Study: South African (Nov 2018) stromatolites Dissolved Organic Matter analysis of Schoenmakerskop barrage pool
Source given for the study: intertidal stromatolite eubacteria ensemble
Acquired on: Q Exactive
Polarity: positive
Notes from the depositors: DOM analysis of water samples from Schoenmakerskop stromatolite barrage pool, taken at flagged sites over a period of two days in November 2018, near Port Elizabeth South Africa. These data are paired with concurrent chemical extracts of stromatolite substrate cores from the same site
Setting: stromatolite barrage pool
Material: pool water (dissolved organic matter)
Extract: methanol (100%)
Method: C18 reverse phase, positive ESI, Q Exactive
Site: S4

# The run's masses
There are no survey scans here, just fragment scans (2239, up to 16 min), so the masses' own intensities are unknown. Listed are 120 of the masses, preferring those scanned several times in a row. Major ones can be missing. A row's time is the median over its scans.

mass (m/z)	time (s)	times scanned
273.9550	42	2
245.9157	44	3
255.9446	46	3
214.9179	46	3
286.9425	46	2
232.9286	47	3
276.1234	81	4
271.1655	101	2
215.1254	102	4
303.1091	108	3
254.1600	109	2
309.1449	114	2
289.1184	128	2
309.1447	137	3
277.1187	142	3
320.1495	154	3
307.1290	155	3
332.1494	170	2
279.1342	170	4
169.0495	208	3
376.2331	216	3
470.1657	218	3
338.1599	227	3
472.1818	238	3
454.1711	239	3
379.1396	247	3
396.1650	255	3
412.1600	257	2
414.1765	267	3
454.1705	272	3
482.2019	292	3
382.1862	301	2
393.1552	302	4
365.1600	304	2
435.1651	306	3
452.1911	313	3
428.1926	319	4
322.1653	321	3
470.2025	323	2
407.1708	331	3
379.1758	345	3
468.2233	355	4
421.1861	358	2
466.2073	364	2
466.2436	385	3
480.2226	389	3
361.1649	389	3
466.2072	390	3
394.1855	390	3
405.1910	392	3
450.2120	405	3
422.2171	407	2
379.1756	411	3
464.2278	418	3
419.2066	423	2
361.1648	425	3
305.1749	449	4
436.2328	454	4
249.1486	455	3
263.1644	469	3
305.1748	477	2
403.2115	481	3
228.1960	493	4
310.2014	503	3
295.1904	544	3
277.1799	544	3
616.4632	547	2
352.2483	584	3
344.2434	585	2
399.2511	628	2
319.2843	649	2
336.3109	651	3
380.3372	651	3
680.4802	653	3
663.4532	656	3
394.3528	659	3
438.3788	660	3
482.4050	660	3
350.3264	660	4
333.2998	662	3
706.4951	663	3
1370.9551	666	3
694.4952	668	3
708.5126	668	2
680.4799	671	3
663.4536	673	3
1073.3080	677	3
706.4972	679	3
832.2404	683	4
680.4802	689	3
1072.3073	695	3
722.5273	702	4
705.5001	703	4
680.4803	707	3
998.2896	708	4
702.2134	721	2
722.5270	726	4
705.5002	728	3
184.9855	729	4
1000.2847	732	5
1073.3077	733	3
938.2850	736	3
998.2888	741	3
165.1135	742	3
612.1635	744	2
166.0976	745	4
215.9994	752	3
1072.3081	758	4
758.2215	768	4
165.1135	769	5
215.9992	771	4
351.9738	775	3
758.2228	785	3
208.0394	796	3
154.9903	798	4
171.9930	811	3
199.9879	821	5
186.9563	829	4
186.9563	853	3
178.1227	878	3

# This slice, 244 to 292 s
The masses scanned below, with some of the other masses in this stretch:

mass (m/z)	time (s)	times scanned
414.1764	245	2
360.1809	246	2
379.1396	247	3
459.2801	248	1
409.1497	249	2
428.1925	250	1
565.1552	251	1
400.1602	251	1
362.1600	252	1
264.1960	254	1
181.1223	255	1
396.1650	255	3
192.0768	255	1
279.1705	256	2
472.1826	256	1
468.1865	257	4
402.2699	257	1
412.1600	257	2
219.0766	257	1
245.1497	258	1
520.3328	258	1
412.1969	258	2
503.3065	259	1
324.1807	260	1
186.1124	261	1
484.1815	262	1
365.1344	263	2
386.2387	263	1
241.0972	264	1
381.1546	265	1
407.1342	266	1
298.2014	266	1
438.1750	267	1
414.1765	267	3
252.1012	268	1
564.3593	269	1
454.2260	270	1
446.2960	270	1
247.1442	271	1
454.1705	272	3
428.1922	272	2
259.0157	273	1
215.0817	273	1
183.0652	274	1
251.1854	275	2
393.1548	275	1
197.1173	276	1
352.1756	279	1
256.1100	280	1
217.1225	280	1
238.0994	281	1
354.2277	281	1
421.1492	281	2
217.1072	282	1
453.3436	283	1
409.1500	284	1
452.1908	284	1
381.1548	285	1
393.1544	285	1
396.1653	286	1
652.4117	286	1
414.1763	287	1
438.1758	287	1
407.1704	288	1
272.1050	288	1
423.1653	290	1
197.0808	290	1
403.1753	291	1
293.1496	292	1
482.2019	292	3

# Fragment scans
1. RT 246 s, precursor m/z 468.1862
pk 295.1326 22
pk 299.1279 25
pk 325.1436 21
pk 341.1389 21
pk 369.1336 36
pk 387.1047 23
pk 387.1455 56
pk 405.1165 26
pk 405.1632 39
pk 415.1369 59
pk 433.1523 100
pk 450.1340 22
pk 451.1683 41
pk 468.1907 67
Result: Unassigned.

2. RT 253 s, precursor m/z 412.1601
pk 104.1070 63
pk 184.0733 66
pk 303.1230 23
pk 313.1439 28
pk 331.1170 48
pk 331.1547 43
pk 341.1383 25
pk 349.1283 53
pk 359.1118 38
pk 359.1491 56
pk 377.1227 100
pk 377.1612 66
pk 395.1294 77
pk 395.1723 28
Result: Neutral losses: H2O + NH3 to 377.1227. Low-mass fragments fit 104.1070 C5H14NO+.

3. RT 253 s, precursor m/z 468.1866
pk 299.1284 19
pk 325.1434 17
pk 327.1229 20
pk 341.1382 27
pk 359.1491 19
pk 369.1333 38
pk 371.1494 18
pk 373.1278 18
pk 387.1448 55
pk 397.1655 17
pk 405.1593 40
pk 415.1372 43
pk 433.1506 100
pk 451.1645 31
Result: Likely formula C22H26O10 ([M+NH4]+, ion C22H30NO10+). This scan alone may not settle the call. (p = 0.91)

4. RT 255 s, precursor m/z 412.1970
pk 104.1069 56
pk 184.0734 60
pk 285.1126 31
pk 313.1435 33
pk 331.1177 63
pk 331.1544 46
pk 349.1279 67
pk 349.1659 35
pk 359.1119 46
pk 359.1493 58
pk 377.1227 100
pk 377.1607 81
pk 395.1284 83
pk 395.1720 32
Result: Neutral losses: H2O + NH3 to 377.1607. Low-mass fragments fit 104.1069 C5H14NO+.

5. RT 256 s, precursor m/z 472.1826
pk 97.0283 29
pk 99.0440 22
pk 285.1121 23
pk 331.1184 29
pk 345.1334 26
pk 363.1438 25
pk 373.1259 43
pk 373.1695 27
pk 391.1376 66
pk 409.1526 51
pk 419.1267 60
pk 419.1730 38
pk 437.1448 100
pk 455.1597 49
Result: Neutral losses: H2O + NH3 to 437.1448. Low-mass fragments fit 99.0440 C5H7O2+, 97.0283 C5H5O2+.

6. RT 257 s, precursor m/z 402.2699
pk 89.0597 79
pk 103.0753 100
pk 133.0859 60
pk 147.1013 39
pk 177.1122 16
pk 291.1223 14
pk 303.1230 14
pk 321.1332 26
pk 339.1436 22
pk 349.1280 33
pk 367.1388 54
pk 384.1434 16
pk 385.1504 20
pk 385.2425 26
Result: Neutral losses: NH3 to 385.2425. Tentatively COCCOCCOCCOCCOCCOCCOCCOCCO or a related isomer (C17H36O9, [M+NH4]+). (p = 0.51).
Chance of each structure for C17H36O9 [M+NH4]+:
COCCOCCOCCOCCOCCOCCOCCOCCO (35%)
something else (65%)

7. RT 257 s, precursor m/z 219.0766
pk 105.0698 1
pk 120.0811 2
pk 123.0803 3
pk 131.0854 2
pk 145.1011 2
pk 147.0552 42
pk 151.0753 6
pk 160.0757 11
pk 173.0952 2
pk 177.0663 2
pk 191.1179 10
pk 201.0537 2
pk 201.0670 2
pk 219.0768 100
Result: Likely formula C11H10N2O3 ([M+H]+, ion C11H11N2O3+). (p = 0.81).
Chance of each structure for C11H10N2O3 [M+H]+:
O=C(O)CCn1cnc2ccccc2c1=O (10%)
something else (90%)

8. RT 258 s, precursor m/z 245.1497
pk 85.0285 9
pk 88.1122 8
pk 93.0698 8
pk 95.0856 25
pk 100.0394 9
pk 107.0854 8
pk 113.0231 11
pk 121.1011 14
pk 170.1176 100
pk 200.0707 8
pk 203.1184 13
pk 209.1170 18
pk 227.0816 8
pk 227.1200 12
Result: Neutral losses: C2H5NO2 to 170.1176. Best ion formula, uncertain: C11H21N2O4+. (p = 0.58)

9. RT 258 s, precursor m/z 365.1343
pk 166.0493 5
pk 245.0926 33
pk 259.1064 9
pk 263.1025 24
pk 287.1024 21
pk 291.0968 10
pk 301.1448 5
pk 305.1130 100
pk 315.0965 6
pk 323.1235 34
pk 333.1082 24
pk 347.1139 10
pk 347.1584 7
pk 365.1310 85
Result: Neutral losses: CH4O to 333.1082, C2H2O to 323.1235, C2H4O2 to 305.1130. Formula candidates: C17H21N2O7+, score 0.60. If right, neutral C17H20N2O7, [M+H]+.

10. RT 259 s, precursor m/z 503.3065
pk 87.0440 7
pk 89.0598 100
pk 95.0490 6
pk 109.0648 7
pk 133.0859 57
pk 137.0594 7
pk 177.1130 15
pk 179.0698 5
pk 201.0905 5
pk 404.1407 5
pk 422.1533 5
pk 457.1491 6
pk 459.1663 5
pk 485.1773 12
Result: Assigned product ions: 133.0859 C6H13O3+, 89.0598 C4H9O2+. Likely undecaethylene glycol, OCCOCCOCCOCCOCCOCCOCCOCCOCCOCCOCCO (C22H46O12, [M+H]+). (p = 0.83).
Chance of each structure for C22H46O12 [M+H]+:
undecaethylene glycol, OCCOCCOCCOCCOCCOCCOCCOCCOCCOCCOCCO (83%)
something else (17%)

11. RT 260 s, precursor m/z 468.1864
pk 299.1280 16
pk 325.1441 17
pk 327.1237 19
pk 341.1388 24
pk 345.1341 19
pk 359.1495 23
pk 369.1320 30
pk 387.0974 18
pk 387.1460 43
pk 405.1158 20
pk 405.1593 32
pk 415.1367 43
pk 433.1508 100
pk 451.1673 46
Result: Likely formula C22H26O10 ([M+NH4]+, ion C22H30NO10+).

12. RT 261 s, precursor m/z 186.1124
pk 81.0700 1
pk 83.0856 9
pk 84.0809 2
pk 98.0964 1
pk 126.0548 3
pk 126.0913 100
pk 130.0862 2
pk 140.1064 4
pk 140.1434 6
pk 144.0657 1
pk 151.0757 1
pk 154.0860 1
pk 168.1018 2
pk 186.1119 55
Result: Composition C9H16NO3+; not identified further. (p = 0.99)

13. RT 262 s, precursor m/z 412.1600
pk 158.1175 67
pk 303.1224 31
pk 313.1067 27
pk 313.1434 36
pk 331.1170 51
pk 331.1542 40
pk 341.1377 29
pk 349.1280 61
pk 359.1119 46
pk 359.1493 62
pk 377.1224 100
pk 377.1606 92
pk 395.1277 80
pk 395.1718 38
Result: Neutral losses: H2O + NH3 to 377.1224. Low-mass fragments fit 158.1175 C8H16NO2+.

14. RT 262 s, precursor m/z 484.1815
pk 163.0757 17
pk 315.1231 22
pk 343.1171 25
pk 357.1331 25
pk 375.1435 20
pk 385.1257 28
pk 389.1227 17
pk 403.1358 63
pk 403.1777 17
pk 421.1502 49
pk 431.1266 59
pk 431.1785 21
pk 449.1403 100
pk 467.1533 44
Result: Unknown.

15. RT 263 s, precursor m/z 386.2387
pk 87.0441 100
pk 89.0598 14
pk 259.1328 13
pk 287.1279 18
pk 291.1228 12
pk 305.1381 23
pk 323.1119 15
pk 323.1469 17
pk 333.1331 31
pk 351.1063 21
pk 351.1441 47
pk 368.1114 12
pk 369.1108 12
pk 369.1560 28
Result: Fragments: 89.0598 C4H9O2+, 87.0441 C4H7O2+. Likely formula C16H32O9 ([M+NH4]+, ion C16H36NO9+).

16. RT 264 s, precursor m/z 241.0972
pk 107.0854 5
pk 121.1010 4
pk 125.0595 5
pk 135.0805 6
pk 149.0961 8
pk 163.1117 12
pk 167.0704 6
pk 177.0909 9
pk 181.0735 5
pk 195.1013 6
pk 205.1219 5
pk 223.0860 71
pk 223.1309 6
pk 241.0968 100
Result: Neutral losses: H2O to 223.0860. Fragments: 223.0860 C14H11N2O+, 125.0595 C7H9O2+. Tentatively O=C(O)CCc1nccc2c1[nH]c1ccccc12 or a related isomer (C14H12N2O2, [M+H]+). (p = 0.56).
Chance of each structure for C14H12N2O2 [M+H]+:
O=C(O)CCc1nccc2c1[nH]c1ccccc12 (10%)
something else (90%)

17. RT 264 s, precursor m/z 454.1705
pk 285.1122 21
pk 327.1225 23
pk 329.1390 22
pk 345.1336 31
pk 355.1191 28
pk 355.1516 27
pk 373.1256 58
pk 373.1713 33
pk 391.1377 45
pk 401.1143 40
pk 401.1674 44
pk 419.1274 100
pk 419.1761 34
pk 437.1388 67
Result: Unassigned.

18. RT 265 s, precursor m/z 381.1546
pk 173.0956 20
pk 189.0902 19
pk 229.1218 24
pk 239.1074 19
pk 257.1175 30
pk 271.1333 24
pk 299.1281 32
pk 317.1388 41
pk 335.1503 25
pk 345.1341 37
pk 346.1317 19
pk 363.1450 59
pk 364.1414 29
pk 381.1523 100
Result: Neutral losses: 2 H2O to 345.1341, CH2O2 + H2O to 317.1388. Likely formula C19H24O8 ([M+H]+, ion C19H25O8+). (p = 0.92)

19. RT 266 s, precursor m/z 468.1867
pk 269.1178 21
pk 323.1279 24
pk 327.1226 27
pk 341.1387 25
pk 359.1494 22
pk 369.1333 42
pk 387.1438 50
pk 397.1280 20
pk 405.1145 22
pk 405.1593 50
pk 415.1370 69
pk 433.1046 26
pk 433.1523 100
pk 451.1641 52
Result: Likely formula C22H26O10 ([M+NH4]+, ion C22H30NO10+).

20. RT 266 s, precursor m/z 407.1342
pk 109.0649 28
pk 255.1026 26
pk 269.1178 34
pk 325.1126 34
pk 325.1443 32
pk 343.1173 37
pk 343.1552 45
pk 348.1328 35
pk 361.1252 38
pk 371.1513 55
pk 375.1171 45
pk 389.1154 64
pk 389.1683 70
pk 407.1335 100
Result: Neutral losses: CH2O2 + H2O to 343.1173. Best ion formula, uncertain: C20H23O9+.

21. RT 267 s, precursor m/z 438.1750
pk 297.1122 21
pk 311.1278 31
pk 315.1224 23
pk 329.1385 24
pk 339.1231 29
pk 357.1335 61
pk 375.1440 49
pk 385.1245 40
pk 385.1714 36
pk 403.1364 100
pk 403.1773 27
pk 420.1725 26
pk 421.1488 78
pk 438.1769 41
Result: Neutral losses: NH3 to 421.1488.

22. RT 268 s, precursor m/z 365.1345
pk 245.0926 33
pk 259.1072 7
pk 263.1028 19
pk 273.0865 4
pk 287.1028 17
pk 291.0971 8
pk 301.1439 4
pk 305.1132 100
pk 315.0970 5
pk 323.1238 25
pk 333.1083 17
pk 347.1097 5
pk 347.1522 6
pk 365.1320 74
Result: Neutral losses: CH4O to 333.1083, C2H2O to 323.1238, C2H4O2 to 305.1132. Formula candidates: C17H21N2O7+, score 0.68. If right, neutral C17H20N2O7, [M+H]+.

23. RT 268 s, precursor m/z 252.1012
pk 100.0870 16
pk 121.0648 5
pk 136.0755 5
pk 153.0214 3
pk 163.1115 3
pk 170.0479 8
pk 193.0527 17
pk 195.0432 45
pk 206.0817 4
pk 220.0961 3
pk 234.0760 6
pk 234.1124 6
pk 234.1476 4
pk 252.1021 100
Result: Assigned product ions: 195.0432 C8H8ClN4+, 193.0527 C10H10ClN2+. [M+H]+ of C11H14ClN5; best candidate, uncertain: Cycloguanil, CC1(C)N=C(N)N=C(N)N1c1ccc(Cl)cc1. (p = 0.70).
Chance of each structure for C11H14ClN5 [M+H]+:
Cycloguanil, CC1(C)N=C(N)N=C(N)N1c1ccc(Cl)cc1 (70%)
1-(3-chlorophenyl)-6,6-dimethyl-1,3,5-triazine-2,4-diamine, CC1(C)N=C(N)N=C(N)N1c1cccc(Cl)c1 (11%)
something else (19%)

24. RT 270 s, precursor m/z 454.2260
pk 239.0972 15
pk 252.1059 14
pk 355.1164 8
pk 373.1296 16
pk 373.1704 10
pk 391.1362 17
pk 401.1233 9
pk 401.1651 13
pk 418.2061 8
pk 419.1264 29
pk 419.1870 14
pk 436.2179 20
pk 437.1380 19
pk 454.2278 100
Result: Best ion formula, uncertain: C17H37NNaO11+. This ion alone may not settle the call.

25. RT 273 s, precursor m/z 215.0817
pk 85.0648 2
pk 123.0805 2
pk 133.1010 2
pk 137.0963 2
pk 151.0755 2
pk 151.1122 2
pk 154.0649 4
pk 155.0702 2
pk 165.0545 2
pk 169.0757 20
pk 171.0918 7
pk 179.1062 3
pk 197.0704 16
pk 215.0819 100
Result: Assigned product ions: 197.0704 C12H9N2O+, 171.0918 C11H11N2+, 169.0757 C11H9N2+. Likely formula C12H10N2O2 ([M+H]+, ion C12H11N2O2+). (p = 0.92)

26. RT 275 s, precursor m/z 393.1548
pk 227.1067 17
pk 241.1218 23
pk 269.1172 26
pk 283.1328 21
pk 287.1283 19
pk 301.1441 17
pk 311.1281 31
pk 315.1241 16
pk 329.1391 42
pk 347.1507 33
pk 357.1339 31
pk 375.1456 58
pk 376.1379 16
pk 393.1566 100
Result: Neutral losses: 2 H2O to 357.1339, CH2O2 + H2O to 329.1391. Likely formula C20H24O8 ([M+H]+, ion C20H25O8+). (p = 0.85)

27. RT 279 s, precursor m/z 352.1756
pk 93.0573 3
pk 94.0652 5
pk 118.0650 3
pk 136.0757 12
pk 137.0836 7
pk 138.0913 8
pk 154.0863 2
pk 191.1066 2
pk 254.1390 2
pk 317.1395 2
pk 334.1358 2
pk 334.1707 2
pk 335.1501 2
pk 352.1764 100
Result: Peaks explained: 138.0913 C8H12NO+, 136.0757 C8H10NO+, 94.0652 C6H8N+. Composition C18H26NO6+; not identified further. (p = 1.00).
Chance of each structure for C18H25NO6 [M+H]+:
Anacrotine, CC=C1CC(C)C(C)(O)C(=O)OCC2=CCN3CC(O)C(OC1=O)C23 (18%)
Madurensine, CC=C1CC(C)C(C)(O)C(=O)OCC2=CCN3CC(OC1=O)C(O)C23 (5%)
Senecionine N-oxide, CC=C1CC(C)C(C)(O)C(=O)OCC2=CC[N+]3([O-])CCC(OC1=O)C23 (4%)
something else (73%)

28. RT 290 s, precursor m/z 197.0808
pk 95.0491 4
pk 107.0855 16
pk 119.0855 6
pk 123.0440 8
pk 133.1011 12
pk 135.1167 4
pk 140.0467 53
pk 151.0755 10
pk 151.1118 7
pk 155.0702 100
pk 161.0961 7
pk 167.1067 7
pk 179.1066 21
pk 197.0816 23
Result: Fragments: 155.0702 C8H11O3+, 151.0755 C9H11O2+, 123.0440 C7H7O2+, 119.0855 C9H11+, 107.0855 C8H11+, 95.0491 C6H7O+. Likely formula C10H12O4 ([M+H]+, ion C10H13O4+). (p = 0.97).
Chance of each structure for C10H12O4 [M+H]+:
3',5'-Dimethoxy-4'-hydroxyacetophenone, COc1cc(C(C)=O)cc(OC)c1O (15%)
1-(3-hydroxy-4,5-dimethoxyphenyl)ethanone, COc1cc(C(C)=O)cc(O)c1OC (4%)
something else (81%)

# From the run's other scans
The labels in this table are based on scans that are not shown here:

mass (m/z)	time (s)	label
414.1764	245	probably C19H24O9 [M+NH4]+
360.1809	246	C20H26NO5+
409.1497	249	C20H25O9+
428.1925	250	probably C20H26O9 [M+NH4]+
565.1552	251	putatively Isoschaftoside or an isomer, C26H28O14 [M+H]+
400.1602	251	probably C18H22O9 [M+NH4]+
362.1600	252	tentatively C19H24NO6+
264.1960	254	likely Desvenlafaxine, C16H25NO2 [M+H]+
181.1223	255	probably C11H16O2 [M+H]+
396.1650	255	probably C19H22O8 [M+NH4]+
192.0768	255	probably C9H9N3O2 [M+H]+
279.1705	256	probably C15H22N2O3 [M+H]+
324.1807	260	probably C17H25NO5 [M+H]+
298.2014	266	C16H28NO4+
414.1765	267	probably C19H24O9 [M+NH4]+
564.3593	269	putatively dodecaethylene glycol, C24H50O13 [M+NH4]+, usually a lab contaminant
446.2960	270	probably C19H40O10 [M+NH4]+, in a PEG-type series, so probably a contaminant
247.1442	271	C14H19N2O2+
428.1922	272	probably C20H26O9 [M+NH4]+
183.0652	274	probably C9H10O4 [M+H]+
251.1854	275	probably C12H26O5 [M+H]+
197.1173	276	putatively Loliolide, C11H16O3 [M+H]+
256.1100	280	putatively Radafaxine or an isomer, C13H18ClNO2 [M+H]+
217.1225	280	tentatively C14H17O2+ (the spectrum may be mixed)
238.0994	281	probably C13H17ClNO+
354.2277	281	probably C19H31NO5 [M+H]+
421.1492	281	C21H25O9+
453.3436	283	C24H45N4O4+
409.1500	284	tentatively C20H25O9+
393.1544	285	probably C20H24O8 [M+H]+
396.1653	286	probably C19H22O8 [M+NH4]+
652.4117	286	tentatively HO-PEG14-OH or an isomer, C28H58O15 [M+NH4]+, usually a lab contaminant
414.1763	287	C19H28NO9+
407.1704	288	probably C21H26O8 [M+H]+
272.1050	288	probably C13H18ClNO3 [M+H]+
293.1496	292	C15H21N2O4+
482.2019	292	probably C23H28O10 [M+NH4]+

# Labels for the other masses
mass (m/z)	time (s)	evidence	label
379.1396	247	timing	probably [M+H-H2O]+ of the molecule that gives 414.1764 (C19H24O9)
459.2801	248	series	likely an ethoxylated polymer, in a series 44.026 Da apart in neutral mass
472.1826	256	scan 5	unassigned
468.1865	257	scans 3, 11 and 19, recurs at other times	probably C22H26O10 [M+NH4]+ (perhaps background, or a peak's tail)
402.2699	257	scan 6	tentatively COCCOCCOCCOCCOCCOCCOCCOCCO or an isomer, C17H36O9 [M+NH4]+, usually a lab contaminant
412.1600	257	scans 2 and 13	unassigned
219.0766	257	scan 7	probably C11H10N2O3 [M+H]+
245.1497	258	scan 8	tentatively C11H21N2O4+
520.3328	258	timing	probably [M+NH4]+ of the molecule that gives 503.3065 (likely undecaethylene glycol), usually a lab contaminant
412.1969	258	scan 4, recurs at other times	unassigned (perhaps background, or a peak's tail)
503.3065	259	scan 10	likely undecaethylene glycol, C22H46O12 [M+H]+, usually a lab contaminant
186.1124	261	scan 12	C9H16NO3+
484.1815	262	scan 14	unassigned
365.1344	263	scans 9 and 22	unassigned
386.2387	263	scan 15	probably C16H32O9 [M+NH4]+
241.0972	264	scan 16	tentatively O=C(O)CCc1nccc2c1[nH]c1ccccc12 or an isomer, C14H12N2O2 [M+H]+
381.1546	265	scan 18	probably C19H24O8 [M+H]+
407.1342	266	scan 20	tentatively C20H23O9+
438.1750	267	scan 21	unassigned
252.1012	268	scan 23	tentatively Cycloguanil, C11H14ClN5 [M+H]+
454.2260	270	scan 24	tentatively C17H37NNaO11+
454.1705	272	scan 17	unassigned
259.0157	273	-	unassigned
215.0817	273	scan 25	probably C12H10N2O2 [M+H]+
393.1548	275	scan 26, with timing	probably [M+H-H2O]+ of the molecule that gives 428.1922 (C20H26O9)
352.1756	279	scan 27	C18H26NO6+
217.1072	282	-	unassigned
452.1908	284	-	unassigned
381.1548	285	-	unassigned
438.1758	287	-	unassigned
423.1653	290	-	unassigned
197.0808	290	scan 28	probably C10H12O4 [M+H]+
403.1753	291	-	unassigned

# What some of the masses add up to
- At 245 s, 2 masses probably come from one molecule, C19H24O9: 414.1764 [M+NH4]+ and 379.1396 [M+H-H2O]+.
- At 259 s, 2 masses probably come from one molecule, likely undecaethylene glycol (C22H46O12), usually a lab contaminant: 503.3065 [M+H]+ and 520.3328 [M+NH4]+.
- At 272 s, 2 masses probably come from one molecule, C20H26O9: 428.1922 [M+NH4]+ and 393.1548 [M+H-H2O]+.